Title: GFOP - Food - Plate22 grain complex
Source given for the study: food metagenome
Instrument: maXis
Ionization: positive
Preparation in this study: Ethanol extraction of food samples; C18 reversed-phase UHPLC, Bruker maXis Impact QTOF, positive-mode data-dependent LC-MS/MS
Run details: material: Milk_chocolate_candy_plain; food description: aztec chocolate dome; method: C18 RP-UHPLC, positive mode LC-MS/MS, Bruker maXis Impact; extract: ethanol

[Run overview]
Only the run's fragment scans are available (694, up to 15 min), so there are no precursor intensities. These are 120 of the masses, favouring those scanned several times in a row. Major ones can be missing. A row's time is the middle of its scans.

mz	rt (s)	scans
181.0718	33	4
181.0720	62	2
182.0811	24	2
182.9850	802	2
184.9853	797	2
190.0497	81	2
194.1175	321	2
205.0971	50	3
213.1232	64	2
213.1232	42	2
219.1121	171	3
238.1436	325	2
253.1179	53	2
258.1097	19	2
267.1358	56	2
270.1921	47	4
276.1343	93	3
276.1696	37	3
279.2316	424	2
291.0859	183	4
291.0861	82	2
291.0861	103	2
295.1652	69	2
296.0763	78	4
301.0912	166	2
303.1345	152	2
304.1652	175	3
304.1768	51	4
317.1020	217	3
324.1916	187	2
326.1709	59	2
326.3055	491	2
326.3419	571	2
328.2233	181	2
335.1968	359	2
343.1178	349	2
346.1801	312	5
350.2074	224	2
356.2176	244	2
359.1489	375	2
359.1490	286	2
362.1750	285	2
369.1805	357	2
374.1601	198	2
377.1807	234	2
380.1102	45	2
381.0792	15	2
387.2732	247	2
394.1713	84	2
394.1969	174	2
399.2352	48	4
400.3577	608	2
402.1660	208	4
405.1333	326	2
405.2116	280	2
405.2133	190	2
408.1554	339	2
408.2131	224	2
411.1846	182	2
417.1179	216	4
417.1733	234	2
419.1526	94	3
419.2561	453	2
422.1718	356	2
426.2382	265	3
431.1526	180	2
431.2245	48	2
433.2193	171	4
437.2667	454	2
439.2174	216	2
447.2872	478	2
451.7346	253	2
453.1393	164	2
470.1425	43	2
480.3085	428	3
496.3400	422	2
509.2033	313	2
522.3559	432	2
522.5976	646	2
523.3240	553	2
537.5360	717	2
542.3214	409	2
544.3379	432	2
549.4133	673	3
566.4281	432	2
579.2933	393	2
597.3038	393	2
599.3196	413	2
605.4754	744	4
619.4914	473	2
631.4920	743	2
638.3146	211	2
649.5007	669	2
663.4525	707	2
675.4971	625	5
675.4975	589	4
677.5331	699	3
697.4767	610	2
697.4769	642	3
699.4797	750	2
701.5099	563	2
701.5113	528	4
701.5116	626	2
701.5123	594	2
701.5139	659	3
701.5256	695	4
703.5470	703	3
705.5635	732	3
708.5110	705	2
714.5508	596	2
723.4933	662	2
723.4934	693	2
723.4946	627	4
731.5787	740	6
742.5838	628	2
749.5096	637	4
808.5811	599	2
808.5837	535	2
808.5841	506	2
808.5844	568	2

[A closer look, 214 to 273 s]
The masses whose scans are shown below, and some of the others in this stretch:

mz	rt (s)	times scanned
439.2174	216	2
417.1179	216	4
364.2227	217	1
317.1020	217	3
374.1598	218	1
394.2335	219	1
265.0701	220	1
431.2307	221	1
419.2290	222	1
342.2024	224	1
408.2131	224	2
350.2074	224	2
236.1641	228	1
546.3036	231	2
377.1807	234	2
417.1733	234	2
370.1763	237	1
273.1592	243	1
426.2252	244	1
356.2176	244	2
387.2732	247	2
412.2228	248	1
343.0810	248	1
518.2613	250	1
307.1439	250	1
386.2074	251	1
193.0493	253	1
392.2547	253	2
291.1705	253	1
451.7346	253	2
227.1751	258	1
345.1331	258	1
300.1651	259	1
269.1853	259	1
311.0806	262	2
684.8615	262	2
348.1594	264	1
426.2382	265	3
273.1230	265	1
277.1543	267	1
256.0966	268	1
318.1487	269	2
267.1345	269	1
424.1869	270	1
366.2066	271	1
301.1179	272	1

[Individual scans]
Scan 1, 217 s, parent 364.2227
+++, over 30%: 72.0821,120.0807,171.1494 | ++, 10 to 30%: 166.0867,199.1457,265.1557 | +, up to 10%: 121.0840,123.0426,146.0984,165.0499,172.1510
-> Likely Val-Val-Phe, CC(C)C(N)C(=O)NC(C(=O)NC(Cc1ccccc1)C(=O)O)C(C)C or a close isomer (C19H29N3O4, [M+H]+). Confidence 0.72. Class: Polypeptides.
Peak assignments: 120.0807 C8H10N+; 166.0867 C9H12NO2+; 171.1494 C9H19N2O+; 265.1557 C14H21N2O3+ (loss of C5H9NO)

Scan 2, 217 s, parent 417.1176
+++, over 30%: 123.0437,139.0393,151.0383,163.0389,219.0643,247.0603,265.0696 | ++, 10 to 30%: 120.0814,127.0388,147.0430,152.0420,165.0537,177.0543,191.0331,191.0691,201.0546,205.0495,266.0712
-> Formula candidates: C20H19F2N4O2S+, score 0.83. If right, neutral C20H18F2N4O2S, [M+H]+. Assuming C20H19F2N4O2S+: fragments: 247.0603 C11H13F2O2S+, 205.0495 C9H11F2OS+, 201.0546 C10H11F2S+, 177.0543 C8H11F2S+, 163.0389 C7H9F2S+, 151.0383 C6H9F2S+, 139.0393 C5H9F2S+, 127.0388 C4H9F2S+, 123.0437 C7H7O2+.

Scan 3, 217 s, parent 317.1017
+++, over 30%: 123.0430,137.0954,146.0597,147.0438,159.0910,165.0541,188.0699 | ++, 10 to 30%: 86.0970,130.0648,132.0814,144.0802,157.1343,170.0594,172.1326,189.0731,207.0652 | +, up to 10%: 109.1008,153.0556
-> By mass alone: 159.0910 C10H11N2+, 157.1343 C8H17N2O+, 144.0802 C10H10N+, 132.0814 C9H10N+, 130.0648 C9H8N+, 109.1008 C8H13+, 86.0970 C5H12N+. Often a marker: 159.0910 (tryptophan immonium), 86.0970 (leucine or isoleucine immonium); isomers are possible.

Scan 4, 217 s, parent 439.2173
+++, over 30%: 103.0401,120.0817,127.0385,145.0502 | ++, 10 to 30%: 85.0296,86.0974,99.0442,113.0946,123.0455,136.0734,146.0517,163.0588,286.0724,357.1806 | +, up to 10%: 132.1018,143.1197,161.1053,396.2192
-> By mass alone: 120.0817 C8H10N+, 99.0442 C5H7O2+. Often a marker: 120.0817 (phenylalanine immonium); isomers are possible.

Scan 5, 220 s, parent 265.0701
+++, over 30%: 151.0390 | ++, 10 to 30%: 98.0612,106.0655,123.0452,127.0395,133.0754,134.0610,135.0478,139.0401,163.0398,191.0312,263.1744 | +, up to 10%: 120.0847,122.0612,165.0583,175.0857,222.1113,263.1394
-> By mass alone: 133.0754 C8H9N2+, 127.0395 C6H7O3+, 106.0655 C7H8N+.

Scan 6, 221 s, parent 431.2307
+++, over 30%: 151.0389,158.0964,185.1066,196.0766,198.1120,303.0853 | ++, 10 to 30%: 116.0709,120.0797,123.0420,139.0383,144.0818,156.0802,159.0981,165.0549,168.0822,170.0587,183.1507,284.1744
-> By mass alone: 158.0964 C11H12N+, 156.0802 C11H10N+, 116.0709 C5H10NO2+.

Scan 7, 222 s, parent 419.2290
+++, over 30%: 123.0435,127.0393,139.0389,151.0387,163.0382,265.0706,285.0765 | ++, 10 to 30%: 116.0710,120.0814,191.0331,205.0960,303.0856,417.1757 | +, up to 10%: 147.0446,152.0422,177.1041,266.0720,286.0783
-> Tentative composition C21H31N4O5+. Confidence 0.60.
Peak assignments: 116.0710 C5H10NO2+; 120.0814 C8H10N+; 123.0435 C7H7O2+; 127.0393 C6H7O3+; 139.0389 C7H7O3+; 147.0446 C9H7O2+; 151.0387 C8H7O3+; 265.0706 C11H11N3O5+•; 303.0856 C14H13N3O5+•

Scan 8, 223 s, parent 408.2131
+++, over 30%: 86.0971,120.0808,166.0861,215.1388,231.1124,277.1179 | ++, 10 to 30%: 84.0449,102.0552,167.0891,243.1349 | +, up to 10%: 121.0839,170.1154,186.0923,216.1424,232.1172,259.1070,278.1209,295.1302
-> Likely formula C20H29N3O6 ([M+H]+, ion C20H30N3O6+). Confidence 1.00.
Chance of each structure for C20H29N3O6 [M+H]+: Ile-Glu-Phe, CCC(C)C(N)C(=O)NC(CCC(=O)O)C(=O)NC(Cc1ccccc1)C(=O)O (0.17); Leu-Glu-Phe, CC(C)CC(N)C(=O)NC(CCC(=O)O)C(=O)NC(Cc1ccccc1)C(=O)O (0.13); other (0.70)
Peak assignments: 84.0449 C4H6NO+; 86.0971 C5H12N+; 102.0552 C4H8NO2+; 120.0808 C8H10N+; 166.0861 C9H12NO2+; 186.0923 C12H12NO+; 215.1388 C10H19N2O3+; 231.1124 C13H15N2O2+; 243.1349 C11H19N2O4+; 259.1070 C14H15N2O3+; 277.1179 C14H17N2O4+; 295.1302 C14H19N2O5+

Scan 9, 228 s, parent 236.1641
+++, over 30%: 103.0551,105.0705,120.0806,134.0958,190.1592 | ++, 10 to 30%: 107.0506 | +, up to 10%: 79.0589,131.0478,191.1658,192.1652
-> Tentatively 2-(pentylamino)-3-phenylpropanoic acid, CCCCCNC(Cc1ccccc1)C(=O)O or a related isomer (C14H21NO2, [M+H]+). Confidence 0.51.
Chance of each structure for C14H21NO2 [M+H]+: 2-(pentylamino)-3-phenylpropanoic acid, CCCCCNC(Cc1ccccc1)C(=O)O (0.39); 2-(3-methylbutylamino)-3-phenylpropanoic acid, CC(C)CCNC(Cc1ccccc1)C(=O)O (0.16); other (0.45)
Peak assignments: 103.0551 C8H7+; 105.0705 C8H9+; 120.0806 C8H10N+; 134.0958 C9H12N+; 190.1592 C13H20N+ (loss of CH2O2)

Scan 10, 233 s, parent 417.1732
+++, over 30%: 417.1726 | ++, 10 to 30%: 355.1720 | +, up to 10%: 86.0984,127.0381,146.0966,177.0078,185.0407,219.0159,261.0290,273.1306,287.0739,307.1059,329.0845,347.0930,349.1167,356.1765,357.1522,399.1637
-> Tentatively CCCC(C)OC1OC(COC(=O)CC(C)(O)CC(=O)O)C(O)C(O)C1O or a related isomer (C17H30O10, [M+Na]+). Confidence 0.58. Class: Saccharolipids.
Peak assignments: 273.1306 C11H22NaO6+; 287.0739 C10H16NaO8+; 329.0845 C12H18NaO9+ (loss of C5H12O); 355.1720 C16H28NaO7+ (loss of CH2O3); 357.1522 C15H26NaO8+ (loss of C2H4O2); 399.1637 C17H28NaO9+ (loss of H2O); 417.1726 C17H30NaO10+ precursor

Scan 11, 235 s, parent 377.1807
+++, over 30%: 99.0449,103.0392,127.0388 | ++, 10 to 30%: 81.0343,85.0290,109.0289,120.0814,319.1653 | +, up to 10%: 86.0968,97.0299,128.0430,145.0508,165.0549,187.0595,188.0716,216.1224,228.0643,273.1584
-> By mass alone: 120.0814 C8H10N+, 109.0289 C6H5O2+, 103.0392 C4H7O3+, 99.0449 C5H7O2+, 86.0968 C5H12N+, 85.0290 C4H5O2+, 81.0343 C5H5O+. Often a marker: 120.0814 (phenylalanine immonium); isomers are possible.

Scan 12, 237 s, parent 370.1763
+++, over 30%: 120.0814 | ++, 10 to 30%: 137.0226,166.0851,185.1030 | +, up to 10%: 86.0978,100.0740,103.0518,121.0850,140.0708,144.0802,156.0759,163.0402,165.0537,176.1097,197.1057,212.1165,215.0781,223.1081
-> Tentative composition C20H24N3O4+. Confidence 0.85.
Peak assignments: 120.0814 C8H10N+; 137.0226 C7H5O3+; 140.0708 C7H10NO2+; 144.0802 C10H10N+; 156.0759 C6H10N3O2+; 223.1081 C11H15N2O3+

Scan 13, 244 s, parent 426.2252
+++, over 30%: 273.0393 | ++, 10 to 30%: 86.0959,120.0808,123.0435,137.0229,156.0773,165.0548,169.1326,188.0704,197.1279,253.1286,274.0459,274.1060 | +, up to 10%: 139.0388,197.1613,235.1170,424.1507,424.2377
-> By mass alone: 120.0808 C8H10N+, 86.0959 C5H12N+. Often a marker: 120.0808 (phenylalanine immonium); isomers are possible.

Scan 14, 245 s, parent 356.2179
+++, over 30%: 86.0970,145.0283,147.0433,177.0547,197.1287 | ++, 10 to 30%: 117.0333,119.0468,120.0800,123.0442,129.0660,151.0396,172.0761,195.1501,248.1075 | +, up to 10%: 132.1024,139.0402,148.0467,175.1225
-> The ion is C17H30N3O5+. A better scan would help confirm this. Confidence 0.98.
Peak assignments: 86.0970 C5H12N+; 117.0333 C8H5O+; 120.0800 C8H10N+; 123.0442 C7H7O2+; 129.0660 C5H9N2O2+; 132.1024 C6H14NO2+; 145.0283 C9H5O2+; 147.0433 C9H7O2+; 151.0396 C8H7O3+; 172.0761 C11H10NO+; 175.1225 C11H15N2+; 177.0547 C10H9O3+; 195.1501 C11H19N2O+; 197.1287 C10H17N2O2+

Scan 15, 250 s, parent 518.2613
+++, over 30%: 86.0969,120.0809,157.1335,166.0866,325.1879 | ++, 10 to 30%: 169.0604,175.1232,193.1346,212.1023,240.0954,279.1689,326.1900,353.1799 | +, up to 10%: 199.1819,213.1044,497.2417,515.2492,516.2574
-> Likely formula C25H35N5O7 ([M+H]+, ion C25H36N5O7+). Confidence 0.85. Class: Polypeptides.
Peak assignments: 86.0969 C5H12N+; 120.0809 C8H10N+; 157.1335 C8H17N2O+; 166.0866 C9H12NO2+; 169.0604 C7H9N2O3+; 175.1232 C11H15N2+; 193.1346 C11H17N2O+; 212.1023 C9H14N3O3+; 325.1879 C15H25N4O4+

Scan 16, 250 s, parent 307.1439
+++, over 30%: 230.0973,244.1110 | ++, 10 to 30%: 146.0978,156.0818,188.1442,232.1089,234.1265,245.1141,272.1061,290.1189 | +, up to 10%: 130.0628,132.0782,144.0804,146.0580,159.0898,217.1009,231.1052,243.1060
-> Mass differences fit H2O + NH3 to 272.1061. By mass alone: 144.0804 C10H10N+.

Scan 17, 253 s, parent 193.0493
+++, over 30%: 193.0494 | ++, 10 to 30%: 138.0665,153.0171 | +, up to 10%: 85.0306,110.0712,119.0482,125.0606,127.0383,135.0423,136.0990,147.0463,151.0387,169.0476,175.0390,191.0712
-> Mass differences fit H2O to 175.0390, C2H2O to 151.0387, C2H2O3 to 119.0482. By mass alone: 125.0606 C7H9O2+, 110.0712 C5H8N3+. Often a marker: 110.0712 (histidine immonium); isomers are possible.

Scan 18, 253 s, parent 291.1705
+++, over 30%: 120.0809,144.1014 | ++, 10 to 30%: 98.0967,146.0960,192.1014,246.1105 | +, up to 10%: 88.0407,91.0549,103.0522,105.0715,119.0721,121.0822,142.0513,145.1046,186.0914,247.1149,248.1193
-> Likely formula C16H22N2O3 ([M+H]+, ion C16H23N2O3+). Confidence 0.86.
Peak assignments: 91.0549 C7H7+; 98.0967 C6H12N+; 120.0809 C8H10N+; 144.1014 C7H14NO2+; 146.0960 C10H12N+; 192.1014 C11H14NO2+ (loss of C5H9NO)

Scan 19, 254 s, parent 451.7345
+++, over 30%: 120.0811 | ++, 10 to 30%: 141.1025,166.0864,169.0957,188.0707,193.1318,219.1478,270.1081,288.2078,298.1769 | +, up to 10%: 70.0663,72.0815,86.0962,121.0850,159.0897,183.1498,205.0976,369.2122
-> By mass alone: 141.1025 C7H13N2O+, 120.0811 C8H10N+, 86.0962 C5H12N+, 72.0815 C4H10N+. Often a marker: 120.0811 (phenylalanine immonium); isomers are possible.

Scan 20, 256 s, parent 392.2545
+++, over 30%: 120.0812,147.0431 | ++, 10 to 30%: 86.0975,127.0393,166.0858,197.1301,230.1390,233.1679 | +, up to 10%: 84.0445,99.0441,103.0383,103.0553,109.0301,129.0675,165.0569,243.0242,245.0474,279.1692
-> Likely formula C21H33N3O4 ([M+H]+, ion C21H34N3O4+). Confidence 0.76.
Chance of each structure for C21H33N3O4 [M+H]+: Leu-Phe-Leu, CC(C)CC(N)C(=O)NC(Cc1ccccc1)C(=O)NC(CC(C)C)C(=O)O (0.15); Leu-Leu-Phe, CC(C)CC(N)C(=O)NC(CC(C)C)C(=O)NC(Cc1ccccc1)C(=O)O (0.08); Leu-Phe-Ile, CCC(C)C(NC(=O)C(Cc1ccccc1)NC(=O)C(N)CC(C)C)C(=O)O (0.07); Phe-Leu-Ile, CCC(C)C(NC(=O)C(CC(C)C)NC(=O)C(N)Cc1ccccc1)C(=O)O (0.06); Phe-Leu-Leu, CC(C)CC(NC(=O)C(CC(C)C)NC(=O)C(N)Cc1ccccc1)C(=O)O (0.05); other (0.59)
Peak assignments: 84.0445 C4H6NO+; 86.0975 C5H12N+; 99.0441 C5H7O2+; 103.0383 C4H7O3+; 103.0553 C8H7+; 120.0812 C8H10N+; 127.0393 C6H7O3+; 147.0431 C7H5N3O+•; 166.0858 C9H12NO2+; 230.1390 C11H20NO4+; 279.1692 C15H23N2O3+

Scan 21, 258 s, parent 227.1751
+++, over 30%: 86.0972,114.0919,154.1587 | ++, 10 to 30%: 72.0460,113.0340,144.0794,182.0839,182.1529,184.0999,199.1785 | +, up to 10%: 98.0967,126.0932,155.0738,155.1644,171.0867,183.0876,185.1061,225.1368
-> Tentative composition C12H23N2O2+. This spectrum alone may not be enough to confirm it. Confidence 0.81.
Chance of each structure: Cyclo(L-leucyl-leucyl), CC(C)CC1NC(=O)C(CC(C)C)NC1=O as [M+H]+ (0.32); Cyclo-(Leu-Ile), CCC(C)C1N=C(O)C(CC(C)C)N=C1O as [M+H]+ (0.06); cyclo(L-isoleucyl-isoleucyl), CCC(C)C1NC(=O)C(C(C)CC)NC1=O as [M+H]+ (0.04); Leucylleucine, CC(C)CC(N)C(=O)NC(CC(C)C)C(=O)O as [M+H-H2O]+ (0.03); other (0.55)
Peak assignments: 86.0972 C5H12N+; 98.0967 C6H12N+; 113.0340 C4H5N2O2+; 114.0919 C6H12NO+; 154.1587 C10H20N+ (loss of C2H3NO2)

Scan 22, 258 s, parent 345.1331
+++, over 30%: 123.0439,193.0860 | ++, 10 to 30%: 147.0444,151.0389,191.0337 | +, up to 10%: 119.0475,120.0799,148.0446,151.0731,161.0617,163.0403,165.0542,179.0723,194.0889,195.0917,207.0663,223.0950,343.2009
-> Likely formula C19H20O6 ([M+H]+, ion C19H21O6+). Confidence 0.80.
Peak assignments: 123.0439 C7H7O2+; 147.0444 C9H7O2+; 151.0389 C8H7O3+; 165.0542 C9H9O3+; 191.0337 C10H7O4+; 193.0860 C11H13O3+; 207.0663 C11H11O4+

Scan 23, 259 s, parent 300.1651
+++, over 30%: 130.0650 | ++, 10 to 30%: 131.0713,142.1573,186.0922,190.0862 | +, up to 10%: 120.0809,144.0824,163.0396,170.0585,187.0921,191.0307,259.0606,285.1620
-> Formula candidates: C11H26NO8+, score 0.14.

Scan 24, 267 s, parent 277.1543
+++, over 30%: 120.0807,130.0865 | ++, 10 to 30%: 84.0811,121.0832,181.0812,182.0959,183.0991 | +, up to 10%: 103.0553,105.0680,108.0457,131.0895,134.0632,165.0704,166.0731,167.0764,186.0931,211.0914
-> Likely formula C15H20N2O3 ([M+H]+, ion C15H21N2O3+). Confidence 0.70.
Chance of each structure for C15H20N2O3 [M+H]+: NC(Cc1ccccc1)C(=O)N1CCCCC1C(=O)O (0.06); CC1(C(=O)O)CCCN1C(=O)C(N)Cc1ccccc1 (0.05); CC(C(=O)O)N1C(=O)C(Cc2ccccc2)NC1(C)C (0.04); other (0.85)
Peak assignments: 84.0811 C5H10N+; 103.0553 C8H7+; 120.0807 C8H10N+; 130.0865 C6H12NO2+; 165.0704 C13H9+; 182.0959 C13H12N+

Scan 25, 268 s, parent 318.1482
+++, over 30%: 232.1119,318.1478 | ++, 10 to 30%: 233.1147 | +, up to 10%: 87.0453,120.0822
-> Formula candidates: C21H20NO2+, score 0.69; C13H24N3O4S+, score 0.18. If right, neutral C21H19NO2, [M+H]+.

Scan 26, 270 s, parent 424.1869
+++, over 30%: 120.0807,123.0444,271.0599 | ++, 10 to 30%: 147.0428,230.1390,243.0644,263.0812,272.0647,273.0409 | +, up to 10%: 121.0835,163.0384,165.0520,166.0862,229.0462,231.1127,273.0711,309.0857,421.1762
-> Tentative composition C23H26N3O5+. Confidence 0.52.
Peak assignments: 120.0807 C8H10N+; 123.0444 C7H7O2+; 147.0428 C7H5N3O+•; 163.0384 C9H7O3+; 166.0862 C9H12NO2+; 230.1390 C11H20NO4+; 231.1127 C13H15N2O2+; 263.0812 C16H11N2O2+; 271.0599 C15H11O5+; 309.0857 C17H13N2O4+

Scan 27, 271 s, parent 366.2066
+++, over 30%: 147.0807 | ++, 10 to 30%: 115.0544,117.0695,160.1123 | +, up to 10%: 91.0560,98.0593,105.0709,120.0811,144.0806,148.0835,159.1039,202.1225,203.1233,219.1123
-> By mass alone: 160.1123 C11H14N+, 117.0695 C9H9+, 115.0544 C9H7+.

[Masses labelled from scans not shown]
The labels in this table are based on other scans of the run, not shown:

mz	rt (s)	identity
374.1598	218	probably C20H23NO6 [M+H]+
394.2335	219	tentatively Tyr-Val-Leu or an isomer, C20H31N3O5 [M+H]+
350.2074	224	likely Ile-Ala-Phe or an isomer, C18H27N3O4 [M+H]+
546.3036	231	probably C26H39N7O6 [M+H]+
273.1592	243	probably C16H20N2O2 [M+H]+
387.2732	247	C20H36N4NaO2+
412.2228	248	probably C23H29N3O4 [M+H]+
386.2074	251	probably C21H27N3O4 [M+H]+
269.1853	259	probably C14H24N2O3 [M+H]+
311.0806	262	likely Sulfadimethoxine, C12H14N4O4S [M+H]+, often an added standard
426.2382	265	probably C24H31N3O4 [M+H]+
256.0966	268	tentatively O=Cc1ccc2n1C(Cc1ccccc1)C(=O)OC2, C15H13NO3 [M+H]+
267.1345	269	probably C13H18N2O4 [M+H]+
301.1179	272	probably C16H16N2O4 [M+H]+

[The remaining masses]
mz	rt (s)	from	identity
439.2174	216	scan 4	unknown
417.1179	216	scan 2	unknown
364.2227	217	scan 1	likely Val-Val-Phe or an isomer, C19H29N3O4 [M+H]+
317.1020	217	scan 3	unknown
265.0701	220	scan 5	unknown
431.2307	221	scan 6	unknown
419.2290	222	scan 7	tentatively C21H31N4O5+
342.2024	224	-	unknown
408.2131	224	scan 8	probably C20H29N3O6 [M+H]+
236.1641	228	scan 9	tentatively 2-(pentylamino)-3-phenylpropanoic acid or an isomer, C14H21NO2 [M+H]+
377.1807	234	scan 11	unknown
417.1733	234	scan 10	tentatively CCCC(C)OC1OC(COC(=O)CC(C)(O)CC(=O)O)C(O)C(O)C1O or an isomer, C17H30O10 [M+Na]+
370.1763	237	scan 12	tentatively C20H24N3O4+
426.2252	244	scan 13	unknown
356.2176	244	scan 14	probably C17H30N3O5+
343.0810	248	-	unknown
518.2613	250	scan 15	probably C25H35N5O7 [M+H]+
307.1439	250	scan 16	unknown
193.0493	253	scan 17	unknown
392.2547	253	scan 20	probably C21H33N3O4 [M+H]+
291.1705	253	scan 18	probably C16H22N2O3 [M+H]+
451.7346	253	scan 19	unknown
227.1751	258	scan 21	tentatively C12H23N2O2+
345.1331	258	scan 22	probably C19H20O6 [M+H]+
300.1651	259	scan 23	unknown
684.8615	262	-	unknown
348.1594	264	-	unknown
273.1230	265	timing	probably [M+NH4]+ of the molecule that gives 256.0966 (tentatively O=Cc1ccc2n1C(Cc1ccccc1)C(=O)OC2)
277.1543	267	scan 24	probably C15H20N2O3 [M+H]+
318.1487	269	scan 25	unknown
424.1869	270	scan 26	tentatively C23H26N3O5+
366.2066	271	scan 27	unknown

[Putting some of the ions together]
- At 268 s, 2 masses probably come from one molecule, tentatively O=Cc1ccc2n1C(Cc1ccccc1)C(=O)OC2 (C15H13NO3): 256.0966 [M+H]+ and 273.1230 [M+NH4]+.